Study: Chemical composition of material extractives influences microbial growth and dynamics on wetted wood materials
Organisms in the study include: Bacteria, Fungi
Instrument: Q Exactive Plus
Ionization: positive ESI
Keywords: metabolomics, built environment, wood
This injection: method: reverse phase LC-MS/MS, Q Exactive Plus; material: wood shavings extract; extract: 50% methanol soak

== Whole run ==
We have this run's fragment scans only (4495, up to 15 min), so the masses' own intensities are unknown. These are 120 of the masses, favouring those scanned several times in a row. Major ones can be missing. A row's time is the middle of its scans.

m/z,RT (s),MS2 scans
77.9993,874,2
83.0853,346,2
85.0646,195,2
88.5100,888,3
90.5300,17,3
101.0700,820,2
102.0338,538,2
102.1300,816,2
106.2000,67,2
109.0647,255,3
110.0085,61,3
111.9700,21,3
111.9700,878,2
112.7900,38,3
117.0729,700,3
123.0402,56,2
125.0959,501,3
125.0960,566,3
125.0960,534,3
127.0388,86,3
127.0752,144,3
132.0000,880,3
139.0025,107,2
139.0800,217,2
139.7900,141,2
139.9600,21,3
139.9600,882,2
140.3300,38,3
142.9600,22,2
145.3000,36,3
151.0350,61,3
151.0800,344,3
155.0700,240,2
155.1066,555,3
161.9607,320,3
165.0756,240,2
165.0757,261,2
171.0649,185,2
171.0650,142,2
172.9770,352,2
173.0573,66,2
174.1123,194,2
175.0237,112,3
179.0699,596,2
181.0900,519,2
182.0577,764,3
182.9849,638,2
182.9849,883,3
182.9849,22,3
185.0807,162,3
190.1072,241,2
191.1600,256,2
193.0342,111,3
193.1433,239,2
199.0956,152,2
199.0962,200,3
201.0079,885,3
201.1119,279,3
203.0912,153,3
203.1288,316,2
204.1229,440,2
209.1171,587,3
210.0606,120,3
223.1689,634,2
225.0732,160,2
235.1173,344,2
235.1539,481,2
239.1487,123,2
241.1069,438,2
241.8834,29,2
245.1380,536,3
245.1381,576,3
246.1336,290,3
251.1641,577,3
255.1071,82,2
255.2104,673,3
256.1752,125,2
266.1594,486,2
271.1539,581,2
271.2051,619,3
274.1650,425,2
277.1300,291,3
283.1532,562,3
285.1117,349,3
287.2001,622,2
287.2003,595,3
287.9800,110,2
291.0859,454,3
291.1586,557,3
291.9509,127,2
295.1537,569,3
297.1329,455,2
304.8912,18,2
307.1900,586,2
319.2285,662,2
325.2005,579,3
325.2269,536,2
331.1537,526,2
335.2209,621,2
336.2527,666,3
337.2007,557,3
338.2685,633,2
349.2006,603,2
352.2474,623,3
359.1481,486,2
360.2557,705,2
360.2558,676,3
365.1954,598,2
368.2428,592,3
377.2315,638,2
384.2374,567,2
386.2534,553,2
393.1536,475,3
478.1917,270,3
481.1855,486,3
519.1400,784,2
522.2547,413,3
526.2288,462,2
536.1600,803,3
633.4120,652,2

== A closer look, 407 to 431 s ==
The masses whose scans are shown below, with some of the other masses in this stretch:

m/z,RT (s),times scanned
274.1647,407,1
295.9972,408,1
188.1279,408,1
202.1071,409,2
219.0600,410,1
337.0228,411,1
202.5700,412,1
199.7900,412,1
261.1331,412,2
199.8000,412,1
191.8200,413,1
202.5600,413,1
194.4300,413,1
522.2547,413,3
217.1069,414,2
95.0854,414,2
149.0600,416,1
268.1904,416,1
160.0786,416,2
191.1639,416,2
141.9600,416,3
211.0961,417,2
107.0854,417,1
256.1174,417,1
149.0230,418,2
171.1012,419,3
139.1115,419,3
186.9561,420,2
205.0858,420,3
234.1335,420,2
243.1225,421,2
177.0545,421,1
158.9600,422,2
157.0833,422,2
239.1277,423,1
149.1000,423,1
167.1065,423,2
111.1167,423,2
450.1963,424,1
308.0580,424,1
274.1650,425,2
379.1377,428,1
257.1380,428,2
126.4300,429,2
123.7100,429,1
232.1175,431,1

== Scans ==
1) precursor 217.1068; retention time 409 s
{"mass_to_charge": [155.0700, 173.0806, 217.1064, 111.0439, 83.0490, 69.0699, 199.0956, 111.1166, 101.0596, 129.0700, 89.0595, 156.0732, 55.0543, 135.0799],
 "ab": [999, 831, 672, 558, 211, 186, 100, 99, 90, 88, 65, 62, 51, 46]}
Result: Ion formula C10H17O5+; adduct and structure open. Estimated probability 0.93.
Peak formulas, by exact mass:
217.1064: precursor
199.0956: C10H15O4+ loss of H2O
173.0806: C8H13O4+ loss of C2H4O
155.0700: C8H11O3+ loss of C2H6O2
135.0799: C9H11O+
111.1166: C8H15+ loss of C2H2O5
111.0439: C6H7O2+ loss of C4H10O3
101.0596: C5H9O2+ loss of C5H8O3
89.0595: C4H9O2+ loss of C6H8O3
83.0490: C5H7O+ loss of C5H10O4
69.0699: C5H9+ loss of C5H8O5
55.0543: C4H7+ loss of C6H10O5

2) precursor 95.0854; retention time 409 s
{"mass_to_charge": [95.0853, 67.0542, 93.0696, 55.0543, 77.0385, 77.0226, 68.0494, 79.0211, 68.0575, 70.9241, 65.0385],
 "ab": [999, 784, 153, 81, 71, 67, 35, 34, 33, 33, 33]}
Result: Ion formula C7H11+; adduct and structure open. May be an in-source fragment. Estimated probability 1.00.
Peak formulas, by exact mass:
95.0853: precursor
67.0542: C5H7+ loss of C2H4
65.0385: C5H5+ loss of C2H6
55.0543: C4H7+ loss of C3H4

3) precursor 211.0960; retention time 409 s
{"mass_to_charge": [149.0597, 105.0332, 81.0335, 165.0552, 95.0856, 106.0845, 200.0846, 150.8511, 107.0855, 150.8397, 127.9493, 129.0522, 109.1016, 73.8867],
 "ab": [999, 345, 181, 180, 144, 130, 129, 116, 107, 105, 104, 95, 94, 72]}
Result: C11H15O4+; most likely C11H14O4 as [M+H]+. No structure assigned. Estimated probability 0.93.
Peak formulas, by exact mass:
165.0552: C9H9O3+ loss of C2H6O
149.0597: C9H9O2+ loss of C2H6O2
109.1016: C8H13+ loss of C3H2O4
107.0855: C8H11+ loss of C3H4O4
105.0332: C7H5O+ loss of C4H10O3
95.0856: C7H11+ loss of C4H4O4
81.0335: C5H5O+ loss of C6H10O3
Chance of each structure for C11H14O4 [M+H]+:
2-(2-Hydroxyethoxy)ethyl benzoate, O=C(OCCOCCO)c1ccccc1 0.46
something else 0.54

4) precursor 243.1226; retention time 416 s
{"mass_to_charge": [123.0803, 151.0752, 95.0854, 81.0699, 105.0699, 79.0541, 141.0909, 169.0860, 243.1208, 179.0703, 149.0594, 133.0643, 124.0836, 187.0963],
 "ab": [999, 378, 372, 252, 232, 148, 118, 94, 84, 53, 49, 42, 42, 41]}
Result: Ion formula C12H19O5+; adduct and structure open. Estimated probability 0.99.
Peak formulas, by exact mass:
243.1208: precursor
187.0963: C9H15O4+ loss of C3H4O
179.0703: C10H11O3+
169.0860: C9H13O3+ loss of C3H6O2
151.0752: C9H11O2+ loss of C3H8O3
149.0594: C9H9O2+
141.0909: C8H13O2+ loss of C4H6O3
133.0643: C9H9O+
123.0803: C8H11O+ loss of C4H8O4
105.0699: C8H9+ loss of C4H10O5
95.0854: C7H11+ loss of C5H8O5
81.0699: C6H9+ loss of C6H10O5
79.0541: C6H7+ loss of C6H12O5

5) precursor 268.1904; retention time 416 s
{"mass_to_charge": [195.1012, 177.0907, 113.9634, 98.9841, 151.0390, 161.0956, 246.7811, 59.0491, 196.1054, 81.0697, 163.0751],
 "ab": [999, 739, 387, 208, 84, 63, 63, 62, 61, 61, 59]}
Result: Ion formula C15H26NO3+; adduct and structure open. Some main peaks are unassigned, so the spectrum may be mixed.

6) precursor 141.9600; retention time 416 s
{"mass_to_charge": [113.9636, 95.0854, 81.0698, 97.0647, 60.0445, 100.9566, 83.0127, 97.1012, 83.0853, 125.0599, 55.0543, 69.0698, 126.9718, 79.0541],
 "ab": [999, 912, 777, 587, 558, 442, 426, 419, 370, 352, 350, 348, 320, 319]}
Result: Formula: undetermined. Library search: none.

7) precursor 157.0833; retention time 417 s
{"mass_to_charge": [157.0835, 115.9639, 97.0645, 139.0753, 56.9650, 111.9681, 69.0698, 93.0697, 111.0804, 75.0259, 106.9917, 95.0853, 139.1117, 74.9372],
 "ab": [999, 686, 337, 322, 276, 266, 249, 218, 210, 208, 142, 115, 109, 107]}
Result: Ion formula probably C6H14NaO3+. This scan alone may not settle the call. Some main peaks are unassigned, so the spectrum may be mixed.

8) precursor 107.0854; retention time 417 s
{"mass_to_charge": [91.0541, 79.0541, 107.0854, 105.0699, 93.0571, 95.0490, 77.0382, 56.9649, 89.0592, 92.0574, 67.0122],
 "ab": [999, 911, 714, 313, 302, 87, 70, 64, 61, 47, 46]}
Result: Ion formula C8H11+; adduct and structure open. Estimated probability 1.00.
Peak formulas, by exact mass:
107.0854: precursor
91.0541: C7H7+ loss of CH4
79.0541: C6H7+ loss of C2H4
77.0382: C6H5+ loss of C2H6
Chance of each structure for C8H12O [M+H-H2O]+:
2,5-dimethylcyclohexa-2,4-dien-1-ol, CC1=CC=C(C)C(O)C1 0.07
1,5-dimethylcyclohexa-2,4-dien-1-ol, CC1=CC=CC(C)(O)C1 0.06
1,4-dimethylcyclohexa-2,4-dien-1-ol, CC1=CCC(C)(O)C=C1 0.05
something else 0.82

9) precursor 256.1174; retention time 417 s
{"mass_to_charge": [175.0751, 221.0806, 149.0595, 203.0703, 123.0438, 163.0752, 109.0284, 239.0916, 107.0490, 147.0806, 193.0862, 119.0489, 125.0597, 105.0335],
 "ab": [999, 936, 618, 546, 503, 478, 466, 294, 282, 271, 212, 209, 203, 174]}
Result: Ion formula C12H18NO5+; adduct and structure open. Estimated probability 1.00.
Peak formulas, by exact mass:
239.0916: C12H15O5+ loss of NH3
221.0806: C12H13O4+ loss of H2O + NH3
203.0703: C12H11O3+ loss of 2 H2O + NH3
193.0862: C11H13O3+ loss of CH5NO2
175.0751: C11H11O2+
163.0752: C10H11O2+ loss of C2H7NO3
149.0595: C9H9O2+ loss of C3H9NO3
147.0806: C10H11O+ loss of C2H7NO4
125.0597: C7H9O2+ loss of C5H9NO3
123.0438: C7H7O2+ loss of C5H11NO3
119.0489: C8H7O+ loss of C4H11NO4
109.0284: C6H5O2+ loss of C6H13NO3
107.0490: C7H7O+ loss of C5H11NO4
105.0335: C7H5O+ loss of C5H13NO4

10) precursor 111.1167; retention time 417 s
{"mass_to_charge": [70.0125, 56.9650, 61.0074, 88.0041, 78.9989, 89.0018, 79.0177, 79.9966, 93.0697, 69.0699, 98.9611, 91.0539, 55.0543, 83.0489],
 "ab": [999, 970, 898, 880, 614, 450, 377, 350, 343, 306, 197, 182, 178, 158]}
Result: Ion formula probably C8H15+. May be an in-source fragment. Some main peaks are unassigned, so the spectrum may be mixed.

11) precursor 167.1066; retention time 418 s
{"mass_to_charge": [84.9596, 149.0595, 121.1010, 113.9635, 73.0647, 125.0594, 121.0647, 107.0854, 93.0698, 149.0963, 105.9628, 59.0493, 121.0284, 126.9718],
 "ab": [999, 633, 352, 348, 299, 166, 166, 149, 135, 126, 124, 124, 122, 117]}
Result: Ion formula C10H15O2+; adduct and structure open. Some main peaks are unassigned, so the spectrum may be mixed.

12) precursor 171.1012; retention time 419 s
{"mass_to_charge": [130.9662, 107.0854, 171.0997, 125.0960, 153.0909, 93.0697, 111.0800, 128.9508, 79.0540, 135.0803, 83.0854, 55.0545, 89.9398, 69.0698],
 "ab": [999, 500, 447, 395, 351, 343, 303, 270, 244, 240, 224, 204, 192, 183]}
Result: C9H15O3+; most likely C9H14O3 as [M+H]+. No structure assigned. Estimated probability 0.91.
Peak formulas, by exact mass:
171.0997: precursor
153.0909: C9H13O2+ loss of H2O
135.0803: C9H11O+ loss of 2 H2O
125.0960: C8H13O+ loss of CH2O2
111.0800: C7H11O+ loss of C2H4O2
107.0854: C8H11+ loss of CH2O2 + H2O
93.0697: C7H9+ loss of C2H6O3
83.0854: C6H11+ loss of C3H4O3
79.0540: C6H7+ loss of C3H8O3
69.0698: C5H9+ loss of C4H6O3
55.0545: C4H7+ loss of C5H8O3

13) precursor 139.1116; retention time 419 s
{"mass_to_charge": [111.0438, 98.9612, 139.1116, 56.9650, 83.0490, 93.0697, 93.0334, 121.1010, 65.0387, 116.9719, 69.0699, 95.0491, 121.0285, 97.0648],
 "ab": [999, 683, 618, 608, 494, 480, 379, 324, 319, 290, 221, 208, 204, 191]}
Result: Ion formula C9H15O+; adduct and structure open.

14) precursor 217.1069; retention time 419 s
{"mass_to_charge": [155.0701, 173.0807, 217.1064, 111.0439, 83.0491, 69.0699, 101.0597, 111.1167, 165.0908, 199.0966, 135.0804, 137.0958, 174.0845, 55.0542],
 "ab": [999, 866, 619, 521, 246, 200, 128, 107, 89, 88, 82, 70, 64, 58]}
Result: Ion formula C10H17O5+; adduct and structure open. Estimated probability 0.93.
Peak formulas, by exact mass:
217.1064: precursor
199.0966: C10H15O4+ loss of H2O
173.0807: C8H13O4+ loss of C2H4O
155.0701: C8H11O3+ loss of C2H6O2
137.0958: C9H13O+ loss of CH4O4
135.0804: C9H11O+
111.1167: C8H15+ loss of C2H2O5
111.0439: C6H7O2+ loss of C4H10O3
101.0597: C5H9O2+ loss of C5H8O3
83.0491: C5H7O+ loss of C5H10O4
69.0699: C5H9+ loss of C5H8O5
55.0542: C4H7+ loss of C6H10O5

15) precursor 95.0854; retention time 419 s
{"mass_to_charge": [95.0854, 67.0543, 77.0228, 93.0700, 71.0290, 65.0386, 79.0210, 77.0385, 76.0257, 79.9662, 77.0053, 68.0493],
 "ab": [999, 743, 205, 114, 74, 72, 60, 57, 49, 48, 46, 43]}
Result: Ion formula C7H11+; adduct and structure open. May be an in-source fragment. Estimated probability 1.00.
Peak formulas, by exact mass:
95.0854: precursor
67.0543: C5H7+ loss of C2H4
65.0386: C5H5+ loss of C2H6

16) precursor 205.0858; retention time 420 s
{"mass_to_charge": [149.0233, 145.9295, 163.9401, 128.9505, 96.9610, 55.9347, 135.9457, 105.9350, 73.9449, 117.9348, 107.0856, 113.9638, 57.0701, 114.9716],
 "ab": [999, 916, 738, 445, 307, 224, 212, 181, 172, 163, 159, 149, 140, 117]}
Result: Ion formula probably C12H13O3+. Some main peaks are unassigned, so the spectrum may be mixed.

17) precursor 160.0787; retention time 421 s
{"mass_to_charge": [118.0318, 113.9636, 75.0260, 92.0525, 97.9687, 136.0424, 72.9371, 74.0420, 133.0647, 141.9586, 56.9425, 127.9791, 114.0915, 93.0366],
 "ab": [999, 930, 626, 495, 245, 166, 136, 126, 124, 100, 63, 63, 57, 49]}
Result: Mass differences fit C3H6 to 118.0318. Small ions: 114.0915 C6H12NO+. Formula: undetermined. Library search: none.

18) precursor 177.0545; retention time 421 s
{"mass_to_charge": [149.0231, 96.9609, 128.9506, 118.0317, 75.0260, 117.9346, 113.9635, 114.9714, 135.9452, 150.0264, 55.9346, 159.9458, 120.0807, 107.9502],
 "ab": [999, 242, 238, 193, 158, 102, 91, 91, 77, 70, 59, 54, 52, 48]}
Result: [M+H-H2O]+ of C10H10O4; best candidate, uncertain: Monoethyl phthalate, CCOC(=O)c1ccccc1C(=O)O. Estimated probability 0.52.
Peak formulas, by exact mass:
149.0231: C8H5O3+ loss of C2H4
Chance of each structure for C10H10O4 [M+H-H2O]+:
Monoethyl phthalate, CCOC(=O)c1ccccc1C(=O)O 0.52
something else 0.48

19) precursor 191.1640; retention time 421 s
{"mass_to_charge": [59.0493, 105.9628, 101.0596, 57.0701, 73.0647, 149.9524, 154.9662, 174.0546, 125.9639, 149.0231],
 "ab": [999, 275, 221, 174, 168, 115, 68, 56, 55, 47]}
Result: C10H23O3+; most likely C10H22O3 as [M+H]+. No structure assigned. Estimated probability 0.81. Class: Organooxygen compounds.
Peak formulas, by exact mass:
101.0596: C5H9O2+
73.0647: C4H9O+ loss of C6H14O2
59.0493: C3H7O+ loss of C7H16O2
57.0701: C4H9+ loss of C6H14O3
Chance of each structure for C10H22O3 [M+H]+:
1-(1-butoxypropan-2-yloxy)propan-2-ol, CCCCOCC(C)OCC(C)O 0.18
2-(2-butoxypropoxy)propan-1-ol, CCCCOC(C)COC(C)CO 0.05
something else 0.77

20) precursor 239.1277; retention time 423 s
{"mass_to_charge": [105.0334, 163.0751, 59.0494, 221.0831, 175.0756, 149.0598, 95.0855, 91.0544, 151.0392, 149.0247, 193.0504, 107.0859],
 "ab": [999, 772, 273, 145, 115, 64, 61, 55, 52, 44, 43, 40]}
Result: C13H19O4+; most likely C13H18O4 as [M+H]+. No structure assigned. Estimated probability 0.96.
Peak formulas, by exact mass:
175.0756: C11H11O2+
163.0751: C10H11O2+ loss of C3H8O2
151.0392: C8H7O3+ loss of C5H12O
149.0598: C9H9O2+ loss of C4H10O2
107.0859: C8H11+ loss of C5H8O4
105.0334: C7H5O+ loss of C6H14O3
95.0855: C7H11+ loss of C6H8O4
91.0544: C7H7+ loss of C6H12O4
59.0494: C3H7O+ loss of C10H12O3
Chance of each structure for C13H18O4 [M+H]+:
2-[2-(2-methoxyethoxy)ethoxy]-1-phenylethanone, COCCOCCOCC(=O)c1ccccc1 0.14
1-(2-hydroxypropoxy)propan-2-yl benzoate, CC(O)COCC(C)OC(=O)c1ccccc1 0.09
something else 0.77

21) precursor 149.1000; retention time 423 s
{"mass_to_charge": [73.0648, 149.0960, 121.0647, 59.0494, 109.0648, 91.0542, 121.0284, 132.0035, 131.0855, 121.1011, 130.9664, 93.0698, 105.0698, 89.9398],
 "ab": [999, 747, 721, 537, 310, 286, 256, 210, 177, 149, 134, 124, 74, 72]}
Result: Small ions: 73.0648 C4H9O+, 59.0494 C3H7O+. Formula: undetermined. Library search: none.

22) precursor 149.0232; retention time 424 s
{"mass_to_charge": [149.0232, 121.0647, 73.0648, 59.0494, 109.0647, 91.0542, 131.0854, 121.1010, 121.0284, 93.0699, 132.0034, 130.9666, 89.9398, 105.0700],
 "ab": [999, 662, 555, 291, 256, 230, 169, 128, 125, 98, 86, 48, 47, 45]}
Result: Ion formula probably C8H5O3+. May be an in-source fragment. Some main peaks are unassigned, so the spectrum may be mixed.

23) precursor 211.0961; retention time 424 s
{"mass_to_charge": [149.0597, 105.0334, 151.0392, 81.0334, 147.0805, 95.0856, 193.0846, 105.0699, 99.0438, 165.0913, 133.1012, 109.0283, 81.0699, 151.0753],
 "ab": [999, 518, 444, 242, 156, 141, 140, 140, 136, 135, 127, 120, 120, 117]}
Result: C11H15O4+; most likely C11H14O4 as [M+H]+. No structure assigned. Estimated probability 0.92.
Peak formulas, by exact mass:
165.0913: C10H13O2+ loss of CH2O2
151.0753: C9H11O2+ loss of C2H4O2
151.0392: C8H7O3+ loss of C3H8O
149.0597: C9H9O2+ loss of C2H6O2
147.0805: C10H11O+ loss of CH2O2 + H2O
133.1012: C10H13+ loss of CH2O4
109.0283: C6H5O2+ loss of C5H10O2
105.0699: C8H9+ loss of C3H6O4
105.0334: C7H5O+ loss of C4H10O3
99.0438: C5H7O2+ loss of C6H8O2
95.0856: C7H11+ loss of C4H4O4
81.0699: C6H9+ loss of C5H6O4
81.0334: C5H5O+ loss of C6H10O3

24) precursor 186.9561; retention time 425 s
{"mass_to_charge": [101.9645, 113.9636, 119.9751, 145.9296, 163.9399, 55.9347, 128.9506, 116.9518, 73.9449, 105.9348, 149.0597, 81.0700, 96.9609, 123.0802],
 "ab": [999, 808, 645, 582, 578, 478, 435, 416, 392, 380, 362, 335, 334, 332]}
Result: Reads as inorganic or metal-containing ion. Estimated probability 0.80.

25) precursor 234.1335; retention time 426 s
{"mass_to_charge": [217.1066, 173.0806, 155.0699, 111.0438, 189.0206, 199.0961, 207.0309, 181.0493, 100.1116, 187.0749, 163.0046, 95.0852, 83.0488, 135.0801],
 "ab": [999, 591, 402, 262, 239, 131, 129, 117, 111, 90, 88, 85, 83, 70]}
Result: Ion formula C10H20NO5+; adduct and structure open. Estimated probability 1.00.
Peak formulas, by exact mass:
217.1066: C10H17O5+ loss of NH3
199.0961: C10H15O4+ loss of H2O + NH3
173.0806: C8H13O4+ loss of C2H7NO
155.0699: C8H11O3+
135.0801: C9H11O+
111.0438: C6H7O2+
95.0852: C7H11+ loss of C3H9NO5
83.0488: C5H7O+ loss of C5H13NO4

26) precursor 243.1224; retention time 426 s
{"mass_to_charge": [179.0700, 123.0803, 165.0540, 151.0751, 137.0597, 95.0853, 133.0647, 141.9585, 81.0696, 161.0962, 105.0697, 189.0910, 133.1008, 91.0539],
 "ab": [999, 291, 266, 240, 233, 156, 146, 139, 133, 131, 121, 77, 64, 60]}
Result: C12H19O5+; most likely C12H18O5 as [M+H]+. No structure assigned. Estimated probability 0.81.
Peak formulas, by exact mass:
189.0910: C12H13O2+ loss of 3 H2O
179.0700: C10H11O3+
165.0540: C9H9O3+
161.0962: C11H13O+
151.0751: C9H11O2+ loss of C3H8O3
137.0597: C8H9O2+ loss of C4H10O3
133.1008: C10H13+ loss of C2H6O5
133.0647: C9H9O+
123.0803: C8H11O+ loss of C4H8O4
105.0697: C8H9+ loss of C4H10O5
95.0853: C7H11+ loss of C5H8O5
91.0539: C7H7+ loss of C5H12O5
81.0696: C6H9+ loss of C6H10O5
Chance of each structure for C12H18O5 [M+H]+:
COC(=O)C1=COC(OC)C2C(CO)CCC12 0.09
CCOC(C)(C)C=C1C=C(C(=O)O)C(O)CO1 0.05
something else 0.86

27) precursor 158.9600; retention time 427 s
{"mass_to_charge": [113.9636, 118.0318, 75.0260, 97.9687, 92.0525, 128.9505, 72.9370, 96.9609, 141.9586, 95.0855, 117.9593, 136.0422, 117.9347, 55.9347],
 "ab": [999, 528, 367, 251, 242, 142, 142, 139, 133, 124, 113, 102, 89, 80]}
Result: Reads as inorganic or metal-containing ion. Estimated probability 0.80.

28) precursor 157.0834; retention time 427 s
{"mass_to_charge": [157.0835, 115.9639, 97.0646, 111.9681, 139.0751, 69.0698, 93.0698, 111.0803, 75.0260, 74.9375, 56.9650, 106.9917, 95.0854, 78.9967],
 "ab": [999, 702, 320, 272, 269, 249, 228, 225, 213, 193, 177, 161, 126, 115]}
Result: Ion formula C6H14NaO3+; adduct and structure open. This ion alone may not settle the call. Some main peaks are unassigned, so the spectrum may be mixed.

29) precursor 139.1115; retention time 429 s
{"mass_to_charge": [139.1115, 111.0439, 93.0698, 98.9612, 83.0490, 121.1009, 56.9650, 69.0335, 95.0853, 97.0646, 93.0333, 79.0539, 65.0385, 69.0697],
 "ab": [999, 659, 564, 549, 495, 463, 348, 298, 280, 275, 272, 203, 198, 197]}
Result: Ion formula C9H15O+; adduct and structure open. Estimated probability 0.98.
Peak formulas, by exact mass:
139.1115: precursor
121.1009: C9H13+ loss of H2O
97.0646: C6H9O+ loss of C3H6
95.0853: C7H11+ loss of C2H4O
93.0698: C7H9+ loss of C2H6O
83.0490: C5H7O+ loss of C4H8
79.0539: C6H7+ loss of C3H8O
69.0697: C5H9+ loss of C4H6O
69.0335: C4H5O+ loss of C5H10
65.0385: C5H5+ loss of C4H10O

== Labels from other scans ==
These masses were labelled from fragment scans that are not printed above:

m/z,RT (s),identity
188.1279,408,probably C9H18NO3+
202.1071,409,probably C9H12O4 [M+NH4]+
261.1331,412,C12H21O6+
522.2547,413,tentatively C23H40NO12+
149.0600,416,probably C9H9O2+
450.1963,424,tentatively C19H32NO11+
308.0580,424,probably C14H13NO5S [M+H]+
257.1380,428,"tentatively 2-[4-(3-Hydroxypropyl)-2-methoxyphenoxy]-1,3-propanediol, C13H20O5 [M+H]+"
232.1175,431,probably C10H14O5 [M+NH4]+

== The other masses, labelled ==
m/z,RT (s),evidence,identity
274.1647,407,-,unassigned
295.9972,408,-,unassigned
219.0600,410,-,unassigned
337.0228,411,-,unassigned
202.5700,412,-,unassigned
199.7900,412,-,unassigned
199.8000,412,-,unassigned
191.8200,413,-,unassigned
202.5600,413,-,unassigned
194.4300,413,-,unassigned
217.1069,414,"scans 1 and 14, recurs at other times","C10H17O5+ (perhaps background, or a peak's tail)"
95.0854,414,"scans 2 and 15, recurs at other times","C7H11+ (perhaps background, or a peak's tail)"
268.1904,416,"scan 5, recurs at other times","probably C15H26NO3+ (the spectrum may be mixed) (perhaps background, or a peak's tail)"
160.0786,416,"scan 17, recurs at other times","unassigned (perhaps background, or a peak's tail)"
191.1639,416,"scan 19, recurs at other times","probably C10H22O3 [M+H]+ (perhaps background, or a peak's tail)"
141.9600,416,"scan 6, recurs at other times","unassigned (perhaps background, or a peak's tail)"
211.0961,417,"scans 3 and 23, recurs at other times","probably C11H14O4 [M+H]+ (perhaps background, or a peak's tail)"
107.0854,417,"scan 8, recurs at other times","C8H11+ (perhaps background, or a peak's tail)"
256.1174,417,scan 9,C12H18NO5+
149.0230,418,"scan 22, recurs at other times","tentatively C8H5O3+ (the spectrum may be mixed) (perhaps background, or a peak's tail)"
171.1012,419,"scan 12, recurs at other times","probably C9H14O3 [M+H]+ (perhaps background, or a peak's tail)"
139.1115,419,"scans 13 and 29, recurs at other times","probably C9H15O+ (perhaps background, or a peak's tail)"
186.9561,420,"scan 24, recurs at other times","probably an inorganic or metal-containing ion (perhaps background, or a peak's tail)"
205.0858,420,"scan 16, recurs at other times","tentatively C12H13O3+ (the spectrum may be mixed) (perhaps background, or a peak's tail)"
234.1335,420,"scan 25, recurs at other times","C10H20NO5+ (perhaps background, or a peak's tail)"
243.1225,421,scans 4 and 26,probably C12H18O5 [M+H]+
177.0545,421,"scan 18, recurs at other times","tentatively Monoethyl phthalate, C10H10O4 [M+H-H2O]+, usually a lab contaminant (perhaps background, or a peak's tail)"
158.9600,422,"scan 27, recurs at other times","probably an inorganic or metal-containing ion (perhaps background, or a peak's tail)"
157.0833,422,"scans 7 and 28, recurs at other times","tentatively C6H14NaO3+ (the spectrum may be mixed) (perhaps background, or a peak's tail)"
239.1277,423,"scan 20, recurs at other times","probably C13H18O4 [M+H]+ (perhaps background, or a peak's tail)"
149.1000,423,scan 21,unassigned
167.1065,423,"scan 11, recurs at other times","probably C10H15O2+ (the spectrum may be mixed) (perhaps background, or a peak's tail)"
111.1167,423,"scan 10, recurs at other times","tentatively C8H15+ (the spectrum may be mixed) (perhaps background, or a peak's tail)"
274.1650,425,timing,probably [M+NH4]+ of the molecule that gives 257.1380 (C13H20O5)
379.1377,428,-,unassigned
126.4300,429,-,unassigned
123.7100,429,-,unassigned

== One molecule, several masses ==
- At 428 s, 2 masses probably come from one molecule, tentatively 2-[4-(3-Hydroxypropyl)-2-methoxyphenoxy]-1,3-propanediol (C13H20O5): 257.1380 [M+H]+ and 274.1650 [M+NH4]+.